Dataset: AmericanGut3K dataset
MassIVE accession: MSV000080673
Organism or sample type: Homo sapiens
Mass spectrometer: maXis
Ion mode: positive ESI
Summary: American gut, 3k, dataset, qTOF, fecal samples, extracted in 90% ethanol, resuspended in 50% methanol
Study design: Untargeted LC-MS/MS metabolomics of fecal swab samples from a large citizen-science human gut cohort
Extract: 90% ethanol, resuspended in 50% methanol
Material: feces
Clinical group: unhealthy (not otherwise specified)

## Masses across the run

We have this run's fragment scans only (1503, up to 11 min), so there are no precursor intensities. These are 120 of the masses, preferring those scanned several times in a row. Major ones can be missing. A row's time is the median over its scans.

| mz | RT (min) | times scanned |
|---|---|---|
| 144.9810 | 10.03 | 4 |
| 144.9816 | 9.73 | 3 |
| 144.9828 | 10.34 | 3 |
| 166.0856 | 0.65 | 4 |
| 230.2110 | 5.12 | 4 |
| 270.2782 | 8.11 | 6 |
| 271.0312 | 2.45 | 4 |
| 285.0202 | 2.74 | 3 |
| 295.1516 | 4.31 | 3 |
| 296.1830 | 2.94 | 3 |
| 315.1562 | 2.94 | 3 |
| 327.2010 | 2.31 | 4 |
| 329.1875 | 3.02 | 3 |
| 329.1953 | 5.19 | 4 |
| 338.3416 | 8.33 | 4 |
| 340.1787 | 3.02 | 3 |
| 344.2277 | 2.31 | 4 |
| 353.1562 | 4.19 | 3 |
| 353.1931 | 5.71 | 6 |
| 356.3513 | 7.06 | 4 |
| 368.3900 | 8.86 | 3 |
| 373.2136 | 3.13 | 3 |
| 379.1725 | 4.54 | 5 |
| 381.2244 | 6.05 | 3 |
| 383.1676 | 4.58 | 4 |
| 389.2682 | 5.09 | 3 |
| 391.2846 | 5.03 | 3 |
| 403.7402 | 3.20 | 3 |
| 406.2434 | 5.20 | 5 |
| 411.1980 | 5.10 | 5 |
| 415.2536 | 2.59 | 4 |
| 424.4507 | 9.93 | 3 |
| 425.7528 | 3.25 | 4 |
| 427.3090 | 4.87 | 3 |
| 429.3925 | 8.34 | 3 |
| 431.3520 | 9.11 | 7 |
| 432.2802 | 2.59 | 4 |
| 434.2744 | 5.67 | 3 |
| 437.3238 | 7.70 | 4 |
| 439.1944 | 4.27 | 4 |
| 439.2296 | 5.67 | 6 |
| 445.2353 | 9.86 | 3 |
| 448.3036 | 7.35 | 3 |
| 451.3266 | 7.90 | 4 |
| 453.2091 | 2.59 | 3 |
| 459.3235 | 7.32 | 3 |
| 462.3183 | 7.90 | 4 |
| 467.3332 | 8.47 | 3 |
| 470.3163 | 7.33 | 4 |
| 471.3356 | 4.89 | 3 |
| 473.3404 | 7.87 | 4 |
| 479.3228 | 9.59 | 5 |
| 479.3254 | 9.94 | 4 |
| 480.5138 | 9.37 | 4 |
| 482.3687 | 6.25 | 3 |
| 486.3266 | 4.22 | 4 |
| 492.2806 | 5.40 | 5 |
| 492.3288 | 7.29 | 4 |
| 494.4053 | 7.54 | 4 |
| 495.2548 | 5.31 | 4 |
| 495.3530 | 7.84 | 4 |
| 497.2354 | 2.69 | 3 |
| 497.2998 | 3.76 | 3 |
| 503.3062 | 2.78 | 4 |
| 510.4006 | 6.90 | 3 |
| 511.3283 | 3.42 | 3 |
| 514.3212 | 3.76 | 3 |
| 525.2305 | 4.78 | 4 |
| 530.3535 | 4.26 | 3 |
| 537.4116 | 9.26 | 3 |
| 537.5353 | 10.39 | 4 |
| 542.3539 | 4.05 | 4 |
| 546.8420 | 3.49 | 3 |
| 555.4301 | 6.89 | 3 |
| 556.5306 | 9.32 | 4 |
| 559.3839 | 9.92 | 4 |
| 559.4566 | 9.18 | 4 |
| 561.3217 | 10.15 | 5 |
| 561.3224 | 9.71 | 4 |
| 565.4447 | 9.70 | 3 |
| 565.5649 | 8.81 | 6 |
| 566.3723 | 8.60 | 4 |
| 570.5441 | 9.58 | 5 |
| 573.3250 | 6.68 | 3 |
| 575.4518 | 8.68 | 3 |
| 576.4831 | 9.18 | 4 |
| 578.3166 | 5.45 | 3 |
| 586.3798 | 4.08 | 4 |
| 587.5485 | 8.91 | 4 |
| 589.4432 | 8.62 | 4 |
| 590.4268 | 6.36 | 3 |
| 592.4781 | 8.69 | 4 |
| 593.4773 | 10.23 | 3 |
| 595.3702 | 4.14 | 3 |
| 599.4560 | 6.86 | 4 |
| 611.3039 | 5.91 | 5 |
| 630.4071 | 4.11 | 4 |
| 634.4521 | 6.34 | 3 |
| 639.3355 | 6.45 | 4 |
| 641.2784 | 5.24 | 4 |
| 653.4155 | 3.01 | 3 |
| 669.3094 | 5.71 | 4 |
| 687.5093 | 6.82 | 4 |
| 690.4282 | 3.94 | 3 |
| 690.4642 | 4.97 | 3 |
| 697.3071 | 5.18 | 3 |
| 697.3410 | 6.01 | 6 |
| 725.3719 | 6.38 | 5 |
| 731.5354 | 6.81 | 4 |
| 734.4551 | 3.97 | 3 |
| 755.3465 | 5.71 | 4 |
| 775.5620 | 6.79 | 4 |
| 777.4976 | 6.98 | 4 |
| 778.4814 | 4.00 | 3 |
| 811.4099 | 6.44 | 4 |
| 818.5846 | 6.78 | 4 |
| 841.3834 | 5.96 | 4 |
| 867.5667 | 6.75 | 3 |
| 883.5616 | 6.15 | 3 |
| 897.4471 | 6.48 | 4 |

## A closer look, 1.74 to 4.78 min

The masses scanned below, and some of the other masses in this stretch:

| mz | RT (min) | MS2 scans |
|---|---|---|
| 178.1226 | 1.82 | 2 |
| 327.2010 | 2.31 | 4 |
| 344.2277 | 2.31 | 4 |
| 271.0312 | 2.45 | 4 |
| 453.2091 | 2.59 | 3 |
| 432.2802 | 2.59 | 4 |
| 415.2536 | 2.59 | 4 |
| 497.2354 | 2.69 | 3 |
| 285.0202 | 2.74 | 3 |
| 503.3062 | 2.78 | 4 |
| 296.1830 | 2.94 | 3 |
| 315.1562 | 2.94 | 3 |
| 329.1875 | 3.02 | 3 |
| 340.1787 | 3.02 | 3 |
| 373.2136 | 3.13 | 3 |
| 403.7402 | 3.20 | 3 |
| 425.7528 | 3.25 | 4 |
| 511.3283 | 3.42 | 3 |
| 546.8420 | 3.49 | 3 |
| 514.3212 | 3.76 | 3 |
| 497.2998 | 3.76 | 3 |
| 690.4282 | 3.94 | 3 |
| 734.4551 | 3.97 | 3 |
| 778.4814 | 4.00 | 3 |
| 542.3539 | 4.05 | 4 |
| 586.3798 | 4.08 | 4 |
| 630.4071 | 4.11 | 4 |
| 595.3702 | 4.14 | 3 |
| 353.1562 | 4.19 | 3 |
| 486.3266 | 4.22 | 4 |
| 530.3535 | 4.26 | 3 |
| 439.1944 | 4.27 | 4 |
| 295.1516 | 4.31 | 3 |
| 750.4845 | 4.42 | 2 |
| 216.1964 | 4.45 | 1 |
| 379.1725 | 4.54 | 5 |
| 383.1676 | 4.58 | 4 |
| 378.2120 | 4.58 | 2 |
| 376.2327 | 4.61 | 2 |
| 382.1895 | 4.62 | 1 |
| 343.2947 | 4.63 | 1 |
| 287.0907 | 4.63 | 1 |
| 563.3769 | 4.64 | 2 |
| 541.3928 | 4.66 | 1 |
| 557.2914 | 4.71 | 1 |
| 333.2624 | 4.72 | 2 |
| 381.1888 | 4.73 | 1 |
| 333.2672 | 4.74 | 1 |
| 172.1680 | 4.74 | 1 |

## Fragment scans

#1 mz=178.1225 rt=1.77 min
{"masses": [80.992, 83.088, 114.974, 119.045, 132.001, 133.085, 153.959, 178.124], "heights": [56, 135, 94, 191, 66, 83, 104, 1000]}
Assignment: Ion formula probably C11H16NO+.

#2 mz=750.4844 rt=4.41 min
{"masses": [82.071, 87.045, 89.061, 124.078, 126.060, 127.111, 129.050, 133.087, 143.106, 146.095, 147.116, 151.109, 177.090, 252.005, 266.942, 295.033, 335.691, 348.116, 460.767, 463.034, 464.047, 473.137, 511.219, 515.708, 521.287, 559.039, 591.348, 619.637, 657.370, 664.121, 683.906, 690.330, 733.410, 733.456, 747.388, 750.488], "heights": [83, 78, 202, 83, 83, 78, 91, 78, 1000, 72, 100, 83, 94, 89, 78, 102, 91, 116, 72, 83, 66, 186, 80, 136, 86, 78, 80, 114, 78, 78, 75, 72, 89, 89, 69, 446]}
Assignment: Likely formula C34H68O16 ([M+NH4]+, ion C34H72NO16+). This scan alone may not settle the call.
Chance of each structure for C34H68O16 [M+NH4]+: CCCCCC(=O)OCCOCCOCCOCCOCCOCCOCCOCCOCCOCCOCCOCCOCCOCCO (in silico): 16% | something else: 84%

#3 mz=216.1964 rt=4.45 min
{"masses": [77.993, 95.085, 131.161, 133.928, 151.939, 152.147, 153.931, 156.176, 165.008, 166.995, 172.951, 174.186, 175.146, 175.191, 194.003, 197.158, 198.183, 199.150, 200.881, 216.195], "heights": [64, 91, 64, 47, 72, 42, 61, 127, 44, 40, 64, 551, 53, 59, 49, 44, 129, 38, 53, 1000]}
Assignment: Ion formula probably C12H26NO2+.
Chance of each structure for C12H25NO2 [M+H]+: 4-(hexylamino)butyl acetate, CCCCCCNCCCCOC(C)=O: 5% | CC(=O)NCCCCCCCCCCO (in silico): 4% | 8-(dimethylamino)octyl acetate, CC(=O)OCCCCCCCCN(C)C: 3% | something else: 88%

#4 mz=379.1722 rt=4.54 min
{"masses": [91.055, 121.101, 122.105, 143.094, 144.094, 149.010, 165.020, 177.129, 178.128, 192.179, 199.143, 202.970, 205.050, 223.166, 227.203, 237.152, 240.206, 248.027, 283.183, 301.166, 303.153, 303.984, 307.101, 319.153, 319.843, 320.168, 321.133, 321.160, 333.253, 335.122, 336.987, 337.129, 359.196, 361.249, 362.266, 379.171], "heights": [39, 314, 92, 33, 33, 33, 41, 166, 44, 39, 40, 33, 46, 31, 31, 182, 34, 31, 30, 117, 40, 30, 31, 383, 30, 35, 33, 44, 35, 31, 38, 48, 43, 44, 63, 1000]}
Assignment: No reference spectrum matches. No formula scored well. Low-mass fragments fit 121.101 C9H13+, 91.055 C7H7+.

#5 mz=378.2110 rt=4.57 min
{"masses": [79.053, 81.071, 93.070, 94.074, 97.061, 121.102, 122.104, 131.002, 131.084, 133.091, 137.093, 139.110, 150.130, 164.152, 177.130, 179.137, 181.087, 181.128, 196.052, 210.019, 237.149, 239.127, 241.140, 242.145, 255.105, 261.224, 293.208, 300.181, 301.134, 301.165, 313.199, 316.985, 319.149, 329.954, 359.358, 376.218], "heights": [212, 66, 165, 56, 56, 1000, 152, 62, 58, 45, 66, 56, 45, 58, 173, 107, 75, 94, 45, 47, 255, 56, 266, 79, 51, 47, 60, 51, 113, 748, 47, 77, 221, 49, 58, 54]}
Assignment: Likely formula C17H28O8 ([M+NH4]+, ion C17H32NO8+). This scan alone may not settle the call.
Chance of each structure for C17H28O8 [M+NH4]+: [5-acetyloxy-3,3-bis(2-acetyloxyethyl)pentyl] acetate, CC(=O)OCCC(CCOC(C)=O)(CCOC(C)=O)CCOC(C)=O: 13% | 4,6,8-triacetyloxynonan-2-yl acetate, CC(=O)OC(C)CC(CC(CC(C)OC(C)=O)OC(C)=O)OC(C)=O: 10% | [(2R,3R,4R,5S)-3,4,5-triacetyloxynonan-2-yl] acetate, CCCCC(OC(C)=O)C(OC(C)=O)C(OC(C)=O)C(C)OC(C)=O: 5% | something else: 72%

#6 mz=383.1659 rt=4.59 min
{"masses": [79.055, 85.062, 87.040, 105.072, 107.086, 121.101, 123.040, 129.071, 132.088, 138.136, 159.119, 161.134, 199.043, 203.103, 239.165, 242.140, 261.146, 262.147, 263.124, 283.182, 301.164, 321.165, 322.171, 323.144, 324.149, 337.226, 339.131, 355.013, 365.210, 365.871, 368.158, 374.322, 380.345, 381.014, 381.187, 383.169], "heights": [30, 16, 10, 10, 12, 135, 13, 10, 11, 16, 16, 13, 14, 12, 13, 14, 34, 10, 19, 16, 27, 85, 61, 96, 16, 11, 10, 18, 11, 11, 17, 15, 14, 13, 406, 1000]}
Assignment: Appears at about the same time as scan 5, and together they fit one molecule, C17H28O8, as [M+NH4]+ there and [M+Na]+ here. The ion is then C17H28NaO8+.

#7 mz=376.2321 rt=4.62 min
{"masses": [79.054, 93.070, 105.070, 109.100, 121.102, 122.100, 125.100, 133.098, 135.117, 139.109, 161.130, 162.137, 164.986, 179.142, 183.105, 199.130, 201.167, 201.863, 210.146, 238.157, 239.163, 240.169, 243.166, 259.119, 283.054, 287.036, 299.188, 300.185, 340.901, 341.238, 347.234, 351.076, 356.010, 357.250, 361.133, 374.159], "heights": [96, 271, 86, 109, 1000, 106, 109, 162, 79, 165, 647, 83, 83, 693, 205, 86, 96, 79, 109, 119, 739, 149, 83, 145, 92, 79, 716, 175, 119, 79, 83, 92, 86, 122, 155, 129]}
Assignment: The ion is C18H34NO7+. This scan alone may not settle the call.

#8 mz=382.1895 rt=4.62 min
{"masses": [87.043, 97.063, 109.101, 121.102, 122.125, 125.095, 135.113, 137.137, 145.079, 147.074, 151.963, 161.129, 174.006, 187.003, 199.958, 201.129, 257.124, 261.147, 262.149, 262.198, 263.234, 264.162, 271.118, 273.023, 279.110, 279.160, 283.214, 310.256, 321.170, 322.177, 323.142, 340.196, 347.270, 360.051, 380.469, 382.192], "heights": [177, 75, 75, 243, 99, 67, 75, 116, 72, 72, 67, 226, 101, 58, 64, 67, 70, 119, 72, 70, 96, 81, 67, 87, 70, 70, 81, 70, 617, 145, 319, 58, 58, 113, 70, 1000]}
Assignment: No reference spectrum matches. No formula scored well. Low-mass fragments fit 121.102 C9H13+, 109.101 C8H13+, 87.043 C4H7O2+.

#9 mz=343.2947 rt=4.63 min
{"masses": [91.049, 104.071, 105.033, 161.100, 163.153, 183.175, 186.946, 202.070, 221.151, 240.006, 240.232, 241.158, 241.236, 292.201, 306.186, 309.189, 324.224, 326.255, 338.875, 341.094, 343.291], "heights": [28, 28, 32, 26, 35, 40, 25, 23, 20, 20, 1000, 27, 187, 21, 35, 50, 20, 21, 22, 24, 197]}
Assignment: The ion is C19H39N2O3+. This scan alone may not settle the call.

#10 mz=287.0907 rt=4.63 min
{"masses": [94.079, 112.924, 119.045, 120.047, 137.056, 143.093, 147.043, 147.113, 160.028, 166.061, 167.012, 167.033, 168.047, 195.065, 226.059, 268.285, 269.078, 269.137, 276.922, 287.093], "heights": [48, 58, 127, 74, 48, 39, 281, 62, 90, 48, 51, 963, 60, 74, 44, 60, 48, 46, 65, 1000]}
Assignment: Tentatively isosakuranetin, COc1ccc(C2CC(=O)c3c(O)cc(O)cc3O2)cc1 (C16H14O5, [M+H]+). This scan alone may not settle the call.
Chance of each structure for C16H14O5 [M+H]+: isosakuranetin, COc1ccc(C2CC(=O)c3c(O)cc(O)cc3O2)cc1: 50% | COc1cccc(C2CC(=O)c3c(O)cc(O)cc3O2)c1: 3% | something else: 47%

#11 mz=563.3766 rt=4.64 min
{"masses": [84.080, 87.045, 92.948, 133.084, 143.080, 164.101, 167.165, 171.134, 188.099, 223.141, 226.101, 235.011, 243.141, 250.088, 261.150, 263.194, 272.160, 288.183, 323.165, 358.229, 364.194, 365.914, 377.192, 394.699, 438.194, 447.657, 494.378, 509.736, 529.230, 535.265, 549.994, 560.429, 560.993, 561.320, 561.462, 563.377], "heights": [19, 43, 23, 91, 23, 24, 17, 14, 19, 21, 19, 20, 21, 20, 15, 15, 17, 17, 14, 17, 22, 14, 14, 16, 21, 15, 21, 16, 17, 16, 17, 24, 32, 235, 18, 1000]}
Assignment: Ion formula probably C27H56NaO10+. Another ion of the same compound would help confirm this.

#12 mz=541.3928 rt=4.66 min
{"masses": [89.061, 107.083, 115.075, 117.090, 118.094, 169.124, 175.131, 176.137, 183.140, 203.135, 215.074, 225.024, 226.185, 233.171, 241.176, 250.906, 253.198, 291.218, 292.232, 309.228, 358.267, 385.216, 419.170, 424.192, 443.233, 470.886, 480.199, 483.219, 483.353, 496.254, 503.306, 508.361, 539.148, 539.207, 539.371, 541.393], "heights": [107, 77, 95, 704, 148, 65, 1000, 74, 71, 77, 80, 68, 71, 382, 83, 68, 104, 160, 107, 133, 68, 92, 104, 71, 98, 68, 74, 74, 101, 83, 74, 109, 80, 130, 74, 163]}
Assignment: The ion is C27H57O10+.

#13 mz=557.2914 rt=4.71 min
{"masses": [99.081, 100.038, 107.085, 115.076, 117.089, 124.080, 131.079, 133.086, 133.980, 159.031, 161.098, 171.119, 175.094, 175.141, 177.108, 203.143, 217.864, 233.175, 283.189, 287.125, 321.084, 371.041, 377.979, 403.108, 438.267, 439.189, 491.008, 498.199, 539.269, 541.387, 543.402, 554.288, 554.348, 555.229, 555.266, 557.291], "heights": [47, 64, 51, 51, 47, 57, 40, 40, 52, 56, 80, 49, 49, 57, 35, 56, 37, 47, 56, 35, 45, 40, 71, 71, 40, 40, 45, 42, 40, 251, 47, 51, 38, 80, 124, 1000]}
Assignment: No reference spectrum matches. No formula scored well. Low-mass fragments fit 115.076 C6H11O2+, 107.085 C8H11+, 99.081 C6H11O+.

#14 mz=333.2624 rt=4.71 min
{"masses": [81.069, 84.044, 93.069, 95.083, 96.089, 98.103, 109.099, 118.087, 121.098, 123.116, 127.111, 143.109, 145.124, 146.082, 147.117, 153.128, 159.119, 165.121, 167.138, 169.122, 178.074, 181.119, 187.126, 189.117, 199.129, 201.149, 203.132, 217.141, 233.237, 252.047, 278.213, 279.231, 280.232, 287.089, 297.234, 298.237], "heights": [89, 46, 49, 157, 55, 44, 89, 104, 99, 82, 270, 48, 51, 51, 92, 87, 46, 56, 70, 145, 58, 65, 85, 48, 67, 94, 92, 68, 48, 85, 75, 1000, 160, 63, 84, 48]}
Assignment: Ion formula probably C18H37O5+.
Chance of each structure for C18H36O5 [M+H]+: Isophloionolic acid, O=C(O)CCCCCCCC(O)C(O)CCCCCCCCO: 14% | 9,10,13-trihydroxystearic acid, CCCCCC(O)CCC(O)C(O)CCCCCCCC(=O)O: 5% | 9,10,12-trihydroxyoctadecanoic acid, CCCCCCC(O)CC(O)C(O)CCCCCCCC(=O)O: 4% | something else: 77%

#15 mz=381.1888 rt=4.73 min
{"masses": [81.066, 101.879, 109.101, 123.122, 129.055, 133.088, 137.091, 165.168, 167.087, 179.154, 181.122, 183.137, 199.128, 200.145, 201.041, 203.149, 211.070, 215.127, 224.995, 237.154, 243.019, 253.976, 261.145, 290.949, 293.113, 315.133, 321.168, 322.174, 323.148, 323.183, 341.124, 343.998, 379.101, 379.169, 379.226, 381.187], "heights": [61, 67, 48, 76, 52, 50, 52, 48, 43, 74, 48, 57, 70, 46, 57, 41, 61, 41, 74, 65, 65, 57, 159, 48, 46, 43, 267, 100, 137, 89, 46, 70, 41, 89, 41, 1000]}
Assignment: The ion is C18H30NaO7+. This scan alone may not settle the call.

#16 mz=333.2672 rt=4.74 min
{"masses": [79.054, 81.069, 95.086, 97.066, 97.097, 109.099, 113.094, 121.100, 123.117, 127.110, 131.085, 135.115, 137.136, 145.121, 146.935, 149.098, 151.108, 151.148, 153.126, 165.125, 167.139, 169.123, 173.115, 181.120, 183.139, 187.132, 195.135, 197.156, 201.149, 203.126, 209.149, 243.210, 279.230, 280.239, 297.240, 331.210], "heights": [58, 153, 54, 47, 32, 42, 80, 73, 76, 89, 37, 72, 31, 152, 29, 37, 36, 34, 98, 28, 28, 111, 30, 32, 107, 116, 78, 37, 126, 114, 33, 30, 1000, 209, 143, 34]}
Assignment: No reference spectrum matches. No formula scored well. Low-mass fragments fit 123.117 C9H15+, 95.086 C7H11+, 81.069 C6H9+, 79.054 C6H7+.

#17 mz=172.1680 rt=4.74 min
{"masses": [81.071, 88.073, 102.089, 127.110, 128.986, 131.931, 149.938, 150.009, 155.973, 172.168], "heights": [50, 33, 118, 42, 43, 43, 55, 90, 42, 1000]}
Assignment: Ion formula probably C10H22NO+.

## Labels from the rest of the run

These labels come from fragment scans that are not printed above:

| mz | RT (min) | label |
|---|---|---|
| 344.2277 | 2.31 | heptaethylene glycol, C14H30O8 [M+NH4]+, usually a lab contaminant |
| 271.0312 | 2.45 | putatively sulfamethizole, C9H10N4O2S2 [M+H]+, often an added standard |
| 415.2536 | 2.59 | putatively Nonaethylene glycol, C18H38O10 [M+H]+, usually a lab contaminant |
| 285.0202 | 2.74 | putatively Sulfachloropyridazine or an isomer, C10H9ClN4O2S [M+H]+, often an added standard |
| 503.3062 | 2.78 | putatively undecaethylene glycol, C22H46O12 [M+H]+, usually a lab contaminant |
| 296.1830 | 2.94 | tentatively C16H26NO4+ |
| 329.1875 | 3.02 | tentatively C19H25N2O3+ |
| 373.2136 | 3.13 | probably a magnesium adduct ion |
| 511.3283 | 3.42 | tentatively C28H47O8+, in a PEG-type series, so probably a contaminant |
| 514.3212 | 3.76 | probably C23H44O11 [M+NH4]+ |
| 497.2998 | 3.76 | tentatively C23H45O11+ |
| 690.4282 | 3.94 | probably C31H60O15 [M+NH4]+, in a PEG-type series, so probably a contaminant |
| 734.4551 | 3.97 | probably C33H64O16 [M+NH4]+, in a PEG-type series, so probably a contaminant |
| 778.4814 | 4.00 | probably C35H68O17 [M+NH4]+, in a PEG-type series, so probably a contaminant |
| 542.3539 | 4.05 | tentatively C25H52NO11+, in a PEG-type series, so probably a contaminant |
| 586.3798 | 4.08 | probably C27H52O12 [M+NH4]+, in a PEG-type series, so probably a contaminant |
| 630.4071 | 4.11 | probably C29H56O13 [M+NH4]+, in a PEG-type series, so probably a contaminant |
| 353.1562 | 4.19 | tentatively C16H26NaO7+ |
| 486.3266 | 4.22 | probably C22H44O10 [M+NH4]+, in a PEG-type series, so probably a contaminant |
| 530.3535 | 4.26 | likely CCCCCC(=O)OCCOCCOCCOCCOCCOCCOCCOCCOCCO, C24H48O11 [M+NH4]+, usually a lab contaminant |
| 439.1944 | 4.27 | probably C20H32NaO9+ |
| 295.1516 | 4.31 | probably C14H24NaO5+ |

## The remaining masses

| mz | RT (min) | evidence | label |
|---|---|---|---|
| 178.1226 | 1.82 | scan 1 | tentatively C11H16NO+ |
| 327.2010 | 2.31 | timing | probably [M+H]+ of the molecule that gives 344.2277 (heptaethylene glycol), usually a lab contaminant |
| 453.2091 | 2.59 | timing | probably [M+K]+ of the molecule that gives 415.2536 (putatively Nonaethylene glycol), usually a lab contaminant |
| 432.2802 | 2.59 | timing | probably [M+NH4]+ of the molecule that gives 415.2536 (putatively Nonaethylene glycol), usually a lab contaminant |
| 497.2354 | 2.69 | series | probably an ethoxylated polymer, in a series with steps of C2H4O |
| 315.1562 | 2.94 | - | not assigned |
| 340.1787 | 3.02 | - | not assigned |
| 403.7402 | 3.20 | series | probably an ethoxylated polymer, in a series with steps of C2H4O |
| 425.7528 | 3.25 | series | probably an ethoxylated polymer, in a series with steps of C2H4O |
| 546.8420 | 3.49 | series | probably an ethoxylated polymer, in a series with steps of C2H4O |
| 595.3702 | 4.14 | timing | probably [M+H-H2O]+ of the molecule that gives 630.4071 (C29H56O13), in a PEG-type series, so probably a contaminant |
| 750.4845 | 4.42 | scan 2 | probably C34H68O16 [M+NH4]+ |
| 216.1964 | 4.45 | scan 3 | tentatively C12H26NO2+ |
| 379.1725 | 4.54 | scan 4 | not assigned |
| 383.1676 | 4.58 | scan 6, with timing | probably [M+Na]+ of the molecule that gives 378.2120 (C17H28O8) |
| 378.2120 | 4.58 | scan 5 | probably C17H28O8 [M+NH4]+ |
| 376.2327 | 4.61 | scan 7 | probably C18H34NO7+ |
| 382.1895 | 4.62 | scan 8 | not assigned |
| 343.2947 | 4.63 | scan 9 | probably C19H39N2O3+ |
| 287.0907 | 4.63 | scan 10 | tentatively isosakuranetin, C16H14O5 [M+H]+ |
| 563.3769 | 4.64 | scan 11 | tentatively C27H56NaO10+ |
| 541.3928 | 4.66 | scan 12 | probably C27H57O10+ |
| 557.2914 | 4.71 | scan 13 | not assigned |
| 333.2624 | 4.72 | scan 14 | tentatively C18H37O5+ |
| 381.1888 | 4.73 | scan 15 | probably C18H30NaO7+ |
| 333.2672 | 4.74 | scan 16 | not assigned |
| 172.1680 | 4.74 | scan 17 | tentatively C10H22NO+ |

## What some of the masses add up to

- At 2.31 min, 2 masses probably come from one molecule, heptaethylene glycol (C14H30O8), usually a lab contaminant: 344.2277 [M+NH4]+ and 327.2010 [M+H]+.
- At 2.59 min, 3 masses probably come from one molecule, putatively Nonaethylene glycol (C18H38O10), usually a lab contaminant: 415.2536 [M+H]+, 432.2802 [M+NH4]+ and 453.2091 [M+K]+.
- At 4.11 min, 2 masses probably come from one molecule, C29H56O13, in a PEG-type series, so probably a contaminant: 630.4071 [M+NH4]+ and 595.3702 [M+H-H2O]+.
- At 4.58 min, 2 masses probably come from one molecule, C17H28O8: 378.2120 [M+NH4]+ and 383.1676 [M+Na]+.